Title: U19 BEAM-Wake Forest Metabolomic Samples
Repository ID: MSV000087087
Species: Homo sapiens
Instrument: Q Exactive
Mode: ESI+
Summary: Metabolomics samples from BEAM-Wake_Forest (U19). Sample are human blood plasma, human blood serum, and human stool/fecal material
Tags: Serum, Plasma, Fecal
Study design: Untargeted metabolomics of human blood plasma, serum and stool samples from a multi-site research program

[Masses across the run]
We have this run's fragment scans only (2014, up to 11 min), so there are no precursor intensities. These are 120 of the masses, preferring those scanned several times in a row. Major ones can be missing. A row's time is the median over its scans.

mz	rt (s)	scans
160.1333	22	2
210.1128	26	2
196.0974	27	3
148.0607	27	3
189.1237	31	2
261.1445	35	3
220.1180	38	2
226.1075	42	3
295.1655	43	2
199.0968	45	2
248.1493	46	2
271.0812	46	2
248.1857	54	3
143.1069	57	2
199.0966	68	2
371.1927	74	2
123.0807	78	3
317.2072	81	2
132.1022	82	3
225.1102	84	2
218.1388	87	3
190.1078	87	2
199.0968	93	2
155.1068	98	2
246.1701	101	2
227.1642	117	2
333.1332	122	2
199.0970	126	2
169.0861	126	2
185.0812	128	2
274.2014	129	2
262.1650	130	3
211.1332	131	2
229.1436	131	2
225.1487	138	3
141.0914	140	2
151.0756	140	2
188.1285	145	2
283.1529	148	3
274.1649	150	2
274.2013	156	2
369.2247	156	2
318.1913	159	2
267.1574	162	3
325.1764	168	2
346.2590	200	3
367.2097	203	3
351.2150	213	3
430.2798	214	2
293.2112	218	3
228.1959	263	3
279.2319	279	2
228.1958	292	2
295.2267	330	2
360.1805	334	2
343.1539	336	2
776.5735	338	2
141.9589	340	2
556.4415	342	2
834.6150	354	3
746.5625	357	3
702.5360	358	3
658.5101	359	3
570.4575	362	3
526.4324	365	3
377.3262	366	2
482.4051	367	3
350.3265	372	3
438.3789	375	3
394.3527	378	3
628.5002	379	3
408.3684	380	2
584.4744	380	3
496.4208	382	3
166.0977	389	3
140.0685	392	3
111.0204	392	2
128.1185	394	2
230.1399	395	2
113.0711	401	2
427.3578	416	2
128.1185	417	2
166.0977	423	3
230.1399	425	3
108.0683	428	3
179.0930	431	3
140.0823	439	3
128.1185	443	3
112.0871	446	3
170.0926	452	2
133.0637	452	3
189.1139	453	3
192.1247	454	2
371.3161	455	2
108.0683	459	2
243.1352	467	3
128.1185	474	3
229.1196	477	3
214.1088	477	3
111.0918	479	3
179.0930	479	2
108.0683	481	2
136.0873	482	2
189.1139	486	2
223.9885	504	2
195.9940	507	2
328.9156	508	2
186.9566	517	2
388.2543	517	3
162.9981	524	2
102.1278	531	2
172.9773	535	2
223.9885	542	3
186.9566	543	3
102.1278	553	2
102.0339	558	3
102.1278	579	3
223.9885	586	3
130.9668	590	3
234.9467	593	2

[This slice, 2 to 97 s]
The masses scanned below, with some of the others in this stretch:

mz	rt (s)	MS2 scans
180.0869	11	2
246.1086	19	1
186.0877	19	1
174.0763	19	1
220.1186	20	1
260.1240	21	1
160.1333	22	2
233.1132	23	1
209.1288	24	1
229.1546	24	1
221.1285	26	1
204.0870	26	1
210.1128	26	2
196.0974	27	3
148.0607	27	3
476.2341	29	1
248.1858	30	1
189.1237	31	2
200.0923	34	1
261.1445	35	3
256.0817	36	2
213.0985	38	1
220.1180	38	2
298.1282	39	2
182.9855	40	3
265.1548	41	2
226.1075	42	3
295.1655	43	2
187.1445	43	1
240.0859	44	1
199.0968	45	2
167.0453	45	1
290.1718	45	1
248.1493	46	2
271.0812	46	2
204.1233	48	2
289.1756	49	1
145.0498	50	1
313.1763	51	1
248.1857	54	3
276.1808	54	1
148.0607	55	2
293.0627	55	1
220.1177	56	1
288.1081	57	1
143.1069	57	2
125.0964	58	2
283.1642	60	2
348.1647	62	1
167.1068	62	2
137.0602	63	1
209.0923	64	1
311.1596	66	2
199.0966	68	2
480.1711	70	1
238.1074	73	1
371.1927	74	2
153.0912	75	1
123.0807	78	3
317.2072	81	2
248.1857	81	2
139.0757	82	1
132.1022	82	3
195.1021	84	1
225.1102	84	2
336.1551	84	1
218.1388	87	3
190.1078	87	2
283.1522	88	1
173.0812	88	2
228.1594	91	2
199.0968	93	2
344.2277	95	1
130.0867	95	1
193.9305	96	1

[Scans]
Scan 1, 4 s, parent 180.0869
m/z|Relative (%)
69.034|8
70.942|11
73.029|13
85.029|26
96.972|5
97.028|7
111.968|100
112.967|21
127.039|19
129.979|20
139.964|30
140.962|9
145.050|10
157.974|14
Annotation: Likely formula C6H10O5 ([M+NH4]+, ion C6H14NO5+). Much of the strong signal is not assigned to this ion.

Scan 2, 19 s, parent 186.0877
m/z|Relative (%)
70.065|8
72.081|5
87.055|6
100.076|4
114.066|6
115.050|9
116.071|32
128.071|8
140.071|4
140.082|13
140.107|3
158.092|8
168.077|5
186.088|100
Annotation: Best ion formula, uncertain: C7H12N3O3+.
Fragment ions:
  186.088 C7H12N3O3+ precursor
  168.077 C7H10N3O2+
  158.092 C6H12N3O2+
  140.082 C6H10N3O+
  128.071 C6H10NO2+
  116.071 C5H10NO2+
  115.050 C4H7N2O2+
  114.066 C4H8N3O+
  100.076 C5H10NO+
  87.055 C3H7N2O+
  72.081 C4H10N+
  70.065 C4H8N+

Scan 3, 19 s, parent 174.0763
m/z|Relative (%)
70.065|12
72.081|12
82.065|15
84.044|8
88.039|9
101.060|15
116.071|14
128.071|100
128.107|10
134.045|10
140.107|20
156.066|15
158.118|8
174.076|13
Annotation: Likely formula C7H11NO4 ([M+H]+, ion C7H12NO4+). Class: Carboxylic acids and derivatives.
Structure candidates for C7H11NO4 [M+H]+, most likely first:
  2,6-Piperidinedicarboxylic acid, O=C(O)C1CCCC(C(=O)O)N1 (13%)
  other (87%)
Fragment ions:
  174.076 C7H12NO4+ precursor
  156.066 C7H10NO3+
  134.045 C4H8NO4+
  128.071 C6H10NO2+
  116.071 C5H10NO2+
  101.060 C5H9O2+
  88.039 C3H6NO2+
  84.044 C4H6NO+
  82.065 C5H8N+
  72.081 C4H10N+
  70.065 C4H8N+

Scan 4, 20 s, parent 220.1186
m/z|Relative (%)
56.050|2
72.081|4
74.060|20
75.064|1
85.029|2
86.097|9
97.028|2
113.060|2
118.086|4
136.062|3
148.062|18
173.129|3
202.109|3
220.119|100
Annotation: [M+H]+ of C10H13N5O; best candidate, uncertain: Zeatin, CC(=CCNc1nc[nH]c2ncnc1-2)CO.
Structure candidates for C10H13N5O [M+H]+, most likely first:
  Zeatin, CC(=CCNc1nc[nH]c2ncnc1-2)CO (62%)
  1-(7H-purin-6-yl)piperidin-4-ol, OC1CCN(c2ncnc3nc[nH]c23)CC1 (4%)
  other (34%)
Fragment ions:
  220.119 C10H14N5O+ precursor
  202.109 C10H12N5+
  148.062 C6H6N5+
  136.062 C5H6N5+
  74.060 C3H8NO+
  72.081 C4H10N+
  56.050 C3H6N+

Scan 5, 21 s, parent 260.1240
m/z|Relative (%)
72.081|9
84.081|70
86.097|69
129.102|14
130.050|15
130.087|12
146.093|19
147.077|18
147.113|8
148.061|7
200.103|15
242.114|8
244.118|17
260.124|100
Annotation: Likely formula C10H17N3O5 ([M+H]+, ion C10H18N3O5+). Class: Carboxylic acids and derivatives.
Fragment ions:
  260.124 C10H18N3O5+ precursor
  242.114 C10H16N3O4+
  200.103 C8H14N3O3+
  148.061 C5H10NO4+
  147.113 C6H15N2O2+
  147.077 C5H11N2O3+
  146.093 C5H12N3O2+
  130.087 C6H12NO2+
  130.050 C5H8NO3+
  129.102 C6H13N2O+
  86.097 C5H12N+
  84.081 C5H10N+
  72.081 C4H10N+

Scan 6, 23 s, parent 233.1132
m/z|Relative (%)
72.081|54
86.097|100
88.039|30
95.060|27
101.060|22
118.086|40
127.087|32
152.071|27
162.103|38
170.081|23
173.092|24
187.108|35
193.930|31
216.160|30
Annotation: Likely formula C9H16N2O5 ([M+H]+, ion C9H17N2O5+). Class: Carboxylic acids and derivatives.
Structure candidates for C9H16N2O5 [M+H]+, most likely first:
  Aspartyl-Valine, CC(C)C(NC(=O)C(N)CC(=O)O)C(=O)O (18%)
  other (82%)
Fragment ions:
  187.108 C8H15N2O3+
  173.092 C7H13N2O3+
  170.081 C8H12NO3+
  152.071 C8H10NO2+
  127.087 C6H11N2O+
  118.086 C5H12NO2+
  101.060 C5H9O2+
  95.060 C5H7N2+
  88.039 C3H6NO2+
  86.097 C5H12N+
  72.081 C4H10N+

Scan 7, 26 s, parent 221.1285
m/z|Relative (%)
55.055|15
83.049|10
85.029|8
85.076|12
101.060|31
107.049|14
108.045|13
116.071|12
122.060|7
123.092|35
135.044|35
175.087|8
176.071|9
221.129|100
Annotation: Best ion formula, uncertain: C12H17N2O2+.
Fragment ions:
  221.129 C12H17N2O2+ precursor
  176.071 C10H10NO2+
  175.087 C10H11N2O+
  135.044 C8H7O2+
  123.092 C7H11N2+
  122.060 C7H8NO+
  116.071 C5H10NO2+
  108.045 C6H6NO+
  107.049 C7H7O+
  101.060 C5H9O2+
  85.076 C4H9N2+
  85.029 C4H5O2+
  83.049 C5H7O+
  55.055 C4H7+

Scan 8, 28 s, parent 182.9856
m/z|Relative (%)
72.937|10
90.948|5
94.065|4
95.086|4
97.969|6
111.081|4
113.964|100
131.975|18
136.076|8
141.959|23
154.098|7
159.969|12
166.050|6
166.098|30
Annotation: Likely inorganic or metal-containing ion.

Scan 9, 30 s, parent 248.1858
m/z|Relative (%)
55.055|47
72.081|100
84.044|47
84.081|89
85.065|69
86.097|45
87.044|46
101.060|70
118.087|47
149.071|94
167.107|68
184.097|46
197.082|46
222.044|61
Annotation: Likely formula C12H25NO4 ([M+H]+, ion C12H26NO4+).
Fragment ions:
  167.107 C10H15O2+
  118.087 C5H12NO2+
  101.060 C5H9O2+
  87.044 C4H7O2+
  86.097 C5H12N+
  85.065 C5H9O+
  84.081 C5H10N+
  84.044 C4H6NO+
  72.081 C4H10N+
  55.055 C4H7+

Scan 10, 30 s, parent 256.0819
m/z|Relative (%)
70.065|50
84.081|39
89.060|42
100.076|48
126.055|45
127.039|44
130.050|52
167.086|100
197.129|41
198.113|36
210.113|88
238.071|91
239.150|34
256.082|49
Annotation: Best ion formula, uncertain: C11H14NO6+.
Fragment ions:
  256.082 C11H14NO6+ precursor
  238.071 C11H12NO5+
  130.050 C5H8NO3+
  127.039 C6H7O3+
  126.055 C6H8NO2+
  100.076 C5H10NO+
  89.060 C4H9O2+
  84.081 C5H10N+
  70.065 C4H8N+

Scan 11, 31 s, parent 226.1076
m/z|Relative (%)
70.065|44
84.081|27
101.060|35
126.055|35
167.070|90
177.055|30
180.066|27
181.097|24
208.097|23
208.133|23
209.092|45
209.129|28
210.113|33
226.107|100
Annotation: Likely formula C11H15NO4 ([M+H]+, ion C11H16NO4+).
Fragment ions:
  226.107 C11H16NO4+ precursor
  208.097 C11H14NO3+
  180.066 C9H10NO3+
  177.055 C10H9O3+
  167.070 C9H11O3+
  126.055 C6H8NO2+
  101.060 C5H9O2+
  84.081 C5H10N+
  70.065 C4H8N+

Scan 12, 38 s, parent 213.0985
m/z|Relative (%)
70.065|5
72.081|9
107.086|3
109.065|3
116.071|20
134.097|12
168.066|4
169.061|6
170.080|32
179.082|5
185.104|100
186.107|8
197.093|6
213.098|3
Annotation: Likely formula C8H12N4O3 ([M+H]+, ion C8H13N4O3+).
Structure candidates for C8H12N4O3 [M+H]+, most likely first:
  CN(C=O)c1c(N)n(C)c(=O)n(C)c1=O (48%)
  other (52%)
Fragment ions:
  213.098 C8H13N4O3+ precursor
  185.104 C7H13N4O2+
  170.080 C6H10N4O2+•
  169.061 C7H9N2O3+
  116.071 C5H10NO2+
  72.081 C4H10N+
  70.065 C4H8N+

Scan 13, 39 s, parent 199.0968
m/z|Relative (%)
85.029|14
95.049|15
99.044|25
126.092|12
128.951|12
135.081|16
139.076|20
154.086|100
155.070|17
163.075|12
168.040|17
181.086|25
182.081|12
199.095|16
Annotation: Ion formula C10H15O4+; adduct and structure open.
Fragment ions:
  199.095 C10H15O4+ precursor
  181.086 C10H13O3+
  163.075 C10H11O2+
  155.070 C8H11O3+
  139.076 C8H11O2+
  135.081 C9H11O+
  99.044 C5H7O2+
  95.049 C6H7O+
  85.029 C4H5O2+

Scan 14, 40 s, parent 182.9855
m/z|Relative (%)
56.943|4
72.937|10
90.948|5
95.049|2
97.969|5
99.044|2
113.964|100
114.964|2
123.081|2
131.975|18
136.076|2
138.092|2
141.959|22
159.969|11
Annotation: Likely inorganic or metal-containing ion.

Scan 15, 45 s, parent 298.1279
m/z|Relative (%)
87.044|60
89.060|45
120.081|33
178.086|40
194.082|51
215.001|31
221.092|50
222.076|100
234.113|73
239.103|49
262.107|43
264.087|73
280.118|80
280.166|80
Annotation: Likely formula C14H19NO6 ([M+H]+, ion C14H20NO6+).
Fragment ions:
  280.118 C14H18NO5+
  264.087 C13H14NO5+
  262.107 C14H16NO4+
  234.113 C13H16NO3+
  222.076 C11H12NO4+
  194.082 C10H12NO3+
  178.086 C10H12NO2+
  120.081 C8H10N+
  89.060 C4H9O2+
  87.044 C4H7O2+

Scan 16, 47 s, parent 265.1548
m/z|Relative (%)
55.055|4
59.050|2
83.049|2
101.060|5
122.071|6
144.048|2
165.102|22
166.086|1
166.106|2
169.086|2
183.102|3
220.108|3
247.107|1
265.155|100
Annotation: Best ion formula, uncertain: C14H21N2O3+. A better scan would help confirm this.
Fragment ions:
  265.155 C14H21N2O3+ precursor
  183.102 C10H15O3+
  169.086 C9H13O3+
  166.086 C9H12NO2+
  165.102 C9H13N2O+
  101.060 C5H9O2+
  83.049 C5H7O+
  59.050 C3H7O+
  55.055 C4H7+

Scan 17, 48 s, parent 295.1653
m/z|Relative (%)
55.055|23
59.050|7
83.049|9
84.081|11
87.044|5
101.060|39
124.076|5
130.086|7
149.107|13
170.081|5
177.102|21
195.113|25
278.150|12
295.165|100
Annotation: Likely formula C15H22N2O4 ([M+H]+, ion C15H23N2O4+). A better scan would help confirm this.
Fragment ions:
  295.165 C15H23N2O4+ precursor
  195.113 C10H15N2O2+
  177.102 C10H13N2O+
  170.081 C8H12NO3+
  149.107 C9H13N2+
  130.086 C6H12NO2+
  124.076 C7H10NO+
  101.060 C5H9O2+
  87.044 C4H7O2+
  84.081 C5H10N+
  83.049 C5H7O+
  59.050 C3H7O+
  55.055 C4H7+

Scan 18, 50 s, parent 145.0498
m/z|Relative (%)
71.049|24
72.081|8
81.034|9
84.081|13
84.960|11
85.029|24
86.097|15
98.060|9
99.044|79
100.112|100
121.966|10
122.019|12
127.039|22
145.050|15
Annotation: Mass differences fit H2O to 127.039, CH2O2 to 99.044, C2H4O2 to 85.029, C2H2O3 to 71.049. By mass alone: 127.039 C6H7O3+, 99.044 C5H7O2+, 85.029 C4H5O2+, 81.034 C5H5O+, 71.049 C4H7O+.

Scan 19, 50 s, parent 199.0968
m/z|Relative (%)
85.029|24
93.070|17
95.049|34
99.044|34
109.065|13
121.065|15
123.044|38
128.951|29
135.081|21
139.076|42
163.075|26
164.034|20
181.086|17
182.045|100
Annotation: Ion formula C10H15O4+; adduct and structure open. A better scan would help confirm this.
Structure candidates for C10H14O4 [M+H]+, most likely first:
  1-(2-methyl-5-oxooxolan-2-yl)pentane-1,4-dione, CC(=O)CCC(=O)C1(C)CCC(=O)O1 (14%)
  other (86%)
Fragment ions:
  181.086 C10H13O3+
  163.075 C10H11O2+
  139.076 C8H11O2+
  135.081 C9H11O+
  123.044 C7H7O2+
  121.065 C8H9O+
  109.065 C7H9O+
  99.044 C5H7O2+
  95.049 C6H7O+
  93.070 C7H9+
  85.029 C4H5O2+

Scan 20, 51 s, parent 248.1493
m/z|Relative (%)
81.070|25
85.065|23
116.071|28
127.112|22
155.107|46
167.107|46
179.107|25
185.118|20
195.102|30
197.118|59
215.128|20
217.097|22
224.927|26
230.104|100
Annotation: Ion formula C11H22NO5+; adduct and structure open.
Fragment ions:
  195.102 C11H15O3+
  185.118 C10H17O3+
  167.107 C10H15O2+
  155.107 C9H15O2+
  127.112 C8H15O+
  85.065 C5H9O+
  81.070 C6H9+

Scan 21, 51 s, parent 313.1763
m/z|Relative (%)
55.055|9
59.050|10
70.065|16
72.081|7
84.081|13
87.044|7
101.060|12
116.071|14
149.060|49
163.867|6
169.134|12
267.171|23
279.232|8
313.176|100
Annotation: Best ion formula, uncertain: C15H25N2O5+.
Fragment ions:
  313.176 C15H25N2O5+ precursor
  267.171 C14H23N2O3+
  169.134 C9H17N2O+
  149.060 C9H9O2+
  116.071 C5H10NO2+
  101.060 C5H9O2+
  87.044 C4H7O2+
  84.081 C5H10N+
  72.081 C4H10N+
  70.065 C4H8N+
  59.050 C3H7O+
  55.055 C4H7+

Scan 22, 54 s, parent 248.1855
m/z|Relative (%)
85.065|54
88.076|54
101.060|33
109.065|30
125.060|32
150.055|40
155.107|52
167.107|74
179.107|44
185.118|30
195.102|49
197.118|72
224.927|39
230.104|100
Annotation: Best ion formula, uncertain: C12H26NO4+.
Fragment ions:
  185.118 C10H17O3+
  167.107 C10H15O2+
  155.107 C9H15O2+
  125.060 C7H9O2+
  109.065 C7H9O+
  101.060 C5H9O2+
  85.065 C5H9O+

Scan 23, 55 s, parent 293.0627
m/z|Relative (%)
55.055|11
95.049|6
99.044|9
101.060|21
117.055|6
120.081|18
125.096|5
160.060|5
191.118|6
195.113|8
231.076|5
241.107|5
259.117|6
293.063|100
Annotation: By mass alone: 160.060 C6H10NO4+, 125.096 C8H13O+, 117.055 C5H9O3+, 101.060 C5H9O2+, 99.044 C5H7O2+, 95.049 C6H7O+, 55.055 C4H7+. Tentative formulas, best first: C10H17N2O4S2+ 0.23.

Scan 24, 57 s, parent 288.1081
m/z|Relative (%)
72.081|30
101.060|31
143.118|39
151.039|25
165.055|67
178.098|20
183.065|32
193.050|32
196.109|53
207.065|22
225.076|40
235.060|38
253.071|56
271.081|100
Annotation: Ion formula C12H18NO7+; adduct and structure open.
Fragment ions:
  271.081 C12H15O7+
  253.071 C12H13O6+
  235.060 C12H11O5+
  225.076 C11H13O5+
  207.065 C11H11O4+
  193.050 C10H9O4+
  183.065 C9H11O4+
  165.055 C9H9O3+
  151.039 C8H7O3+
  101.060 C5H9O2+

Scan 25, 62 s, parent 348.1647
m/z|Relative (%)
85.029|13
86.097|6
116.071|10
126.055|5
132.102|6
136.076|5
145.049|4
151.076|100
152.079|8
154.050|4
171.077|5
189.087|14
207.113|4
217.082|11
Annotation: Likely formula C15H22O8 ([M+NH4]+, ion C15H26NO8+).
Fragment ions:
  151.076 C9H11O2+
  145.049 C6H9O4+
  85.029 C4H5O2+

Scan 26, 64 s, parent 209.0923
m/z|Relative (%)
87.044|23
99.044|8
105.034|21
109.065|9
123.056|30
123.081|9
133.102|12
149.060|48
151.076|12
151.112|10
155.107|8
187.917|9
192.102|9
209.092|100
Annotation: Ion formula C10H13N2O3+; adduct and structure open.
Fragment ions:
  209.092 C10H13N2O3+ precursor
  151.076 C9H11O2+
  149.060 C9H9O2+
  123.081 C8H11O+
  123.056 C6H7N2O+
  109.065 C7H9O+
  105.034 C7H5O+
  99.044 C5H7O2+
  87.044 C4H7O2+

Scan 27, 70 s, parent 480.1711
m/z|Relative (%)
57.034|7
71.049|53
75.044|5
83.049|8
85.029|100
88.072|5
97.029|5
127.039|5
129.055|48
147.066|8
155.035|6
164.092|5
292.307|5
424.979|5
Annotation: Likely formula C19H26O13 ([M+NH4]+, ion C19H30NO13+). Class: Organooxygen compounds.
Fragment ions:
  164.092 C6H14NO4+
  155.035 C7H7O4+
  147.066 C6H11O4+
  129.055 C6H9O3+
  127.039 C6H7O3+
  97.029 C5H5O2+
  85.029 C4H5O2+
  83.049 C5H7O+
  75.044 C3H7O2+
  71.049 C4H7O+
  57.034 C3H5O+

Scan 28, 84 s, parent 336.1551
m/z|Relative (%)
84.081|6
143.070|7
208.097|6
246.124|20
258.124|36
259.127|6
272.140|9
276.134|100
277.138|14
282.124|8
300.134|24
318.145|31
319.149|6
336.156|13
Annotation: Likely formula C16H21N3O5 ([M+H]+, ion C16H22N3O5+).
Fragment ions:
  336.156 C16H22N3O5+ precursor
  318.145 C16H20N3O4+
  300.134 C16H18N3O3+
  282.124 C16H16N3O2+
  276.134 C14H18N3O3+
  272.140 C15H18N3O2+
  258.124 C14H16N3O2+
  246.124 C13H16N3O2+
  208.097 C11H14NO3+
  143.070 C7H11O3+
  84.081 C5H10N+

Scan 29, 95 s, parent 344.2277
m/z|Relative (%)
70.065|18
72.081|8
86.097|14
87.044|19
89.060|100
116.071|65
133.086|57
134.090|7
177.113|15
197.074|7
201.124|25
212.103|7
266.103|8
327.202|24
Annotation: Ion formula C14H34NO8+; adduct and structure open. Class: Organooxygen compounds.
Fragment ions:
  327.202 C14H31O8+
  177.113 C8H17O4+
  133.086 C6H13O3+
  89.060 C4H9O2+
  87.044 C4H7O2+

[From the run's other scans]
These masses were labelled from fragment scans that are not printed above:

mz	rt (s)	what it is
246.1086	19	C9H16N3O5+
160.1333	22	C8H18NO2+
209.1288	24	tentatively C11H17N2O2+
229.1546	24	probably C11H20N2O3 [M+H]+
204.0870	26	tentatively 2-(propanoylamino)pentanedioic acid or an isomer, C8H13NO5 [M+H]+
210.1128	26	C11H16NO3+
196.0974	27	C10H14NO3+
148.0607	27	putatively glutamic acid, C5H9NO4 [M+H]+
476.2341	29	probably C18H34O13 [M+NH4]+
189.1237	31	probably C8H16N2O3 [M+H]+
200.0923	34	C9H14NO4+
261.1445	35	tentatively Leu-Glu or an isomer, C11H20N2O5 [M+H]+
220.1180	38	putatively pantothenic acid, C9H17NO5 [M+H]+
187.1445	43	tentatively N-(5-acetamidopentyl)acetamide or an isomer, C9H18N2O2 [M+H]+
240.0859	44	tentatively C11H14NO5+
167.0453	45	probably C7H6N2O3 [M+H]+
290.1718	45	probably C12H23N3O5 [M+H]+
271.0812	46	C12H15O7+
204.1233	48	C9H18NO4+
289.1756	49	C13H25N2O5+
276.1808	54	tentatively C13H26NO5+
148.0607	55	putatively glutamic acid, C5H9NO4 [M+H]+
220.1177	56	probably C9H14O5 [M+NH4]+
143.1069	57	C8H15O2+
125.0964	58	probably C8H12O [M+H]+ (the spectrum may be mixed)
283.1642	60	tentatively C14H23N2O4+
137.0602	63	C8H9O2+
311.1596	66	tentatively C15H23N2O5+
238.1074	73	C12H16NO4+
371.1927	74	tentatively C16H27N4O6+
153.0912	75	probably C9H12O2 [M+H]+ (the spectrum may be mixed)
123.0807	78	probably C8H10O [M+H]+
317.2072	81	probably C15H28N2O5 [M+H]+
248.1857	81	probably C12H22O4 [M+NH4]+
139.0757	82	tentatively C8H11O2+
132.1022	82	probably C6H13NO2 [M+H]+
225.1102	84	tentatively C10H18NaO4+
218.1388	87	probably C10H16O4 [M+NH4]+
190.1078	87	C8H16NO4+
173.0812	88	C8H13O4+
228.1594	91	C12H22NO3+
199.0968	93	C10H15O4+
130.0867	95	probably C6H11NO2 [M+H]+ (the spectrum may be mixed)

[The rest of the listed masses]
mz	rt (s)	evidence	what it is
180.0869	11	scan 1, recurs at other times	probably C6H10O5 [M+NH4]+ (the spectrum may be mixed) (perhaps background, or a peak's tail)
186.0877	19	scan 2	tentatively C7H12N3O3+
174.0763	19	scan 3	probably C7H11NO4 [M+H]+
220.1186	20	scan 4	tentatively Zeatin, C10H13N5O [M+H]+
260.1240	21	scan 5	probably C10H17N3O5 [M+H]+
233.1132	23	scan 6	probably C9H16N2O5 [M+H]+
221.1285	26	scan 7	tentatively C12H17N2O2+
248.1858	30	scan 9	probably C12H25NO4 [M+H]+
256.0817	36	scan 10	tentatively C11H14NO6+
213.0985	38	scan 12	probably C8H12N4O3 [M+H]+
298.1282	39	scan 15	probably C14H19NO6 [M+H]+
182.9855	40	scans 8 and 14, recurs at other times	probably an inorganic or metal-containing ion (perhaps background, or a peak's tail)
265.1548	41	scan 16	tentatively C14H21N2O3+
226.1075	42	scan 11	probably C11H15NO4 [M+H]+
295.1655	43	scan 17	probably C15H22N2O4 [M+H]+
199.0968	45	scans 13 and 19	C10H15O4+
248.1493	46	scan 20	C11H22NO5+
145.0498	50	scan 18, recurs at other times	unknown (perhaps background, or a peak's tail)
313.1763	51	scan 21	tentatively C15H25N2O5+
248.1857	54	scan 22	tentatively C12H26NO4+
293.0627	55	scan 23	unknown
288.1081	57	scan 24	C12H18NO7+
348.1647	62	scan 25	probably C15H22O8 [M+NH4]+
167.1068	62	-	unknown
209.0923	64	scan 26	C10H13N2O3+
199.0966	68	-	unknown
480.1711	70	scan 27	probably C19H26O13 [M+NH4]+
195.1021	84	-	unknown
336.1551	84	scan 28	probably C16H21N3O5 [M+H]+
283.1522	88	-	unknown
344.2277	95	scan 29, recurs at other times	C14H34NO8+ (perhaps background, or a peak's tail)
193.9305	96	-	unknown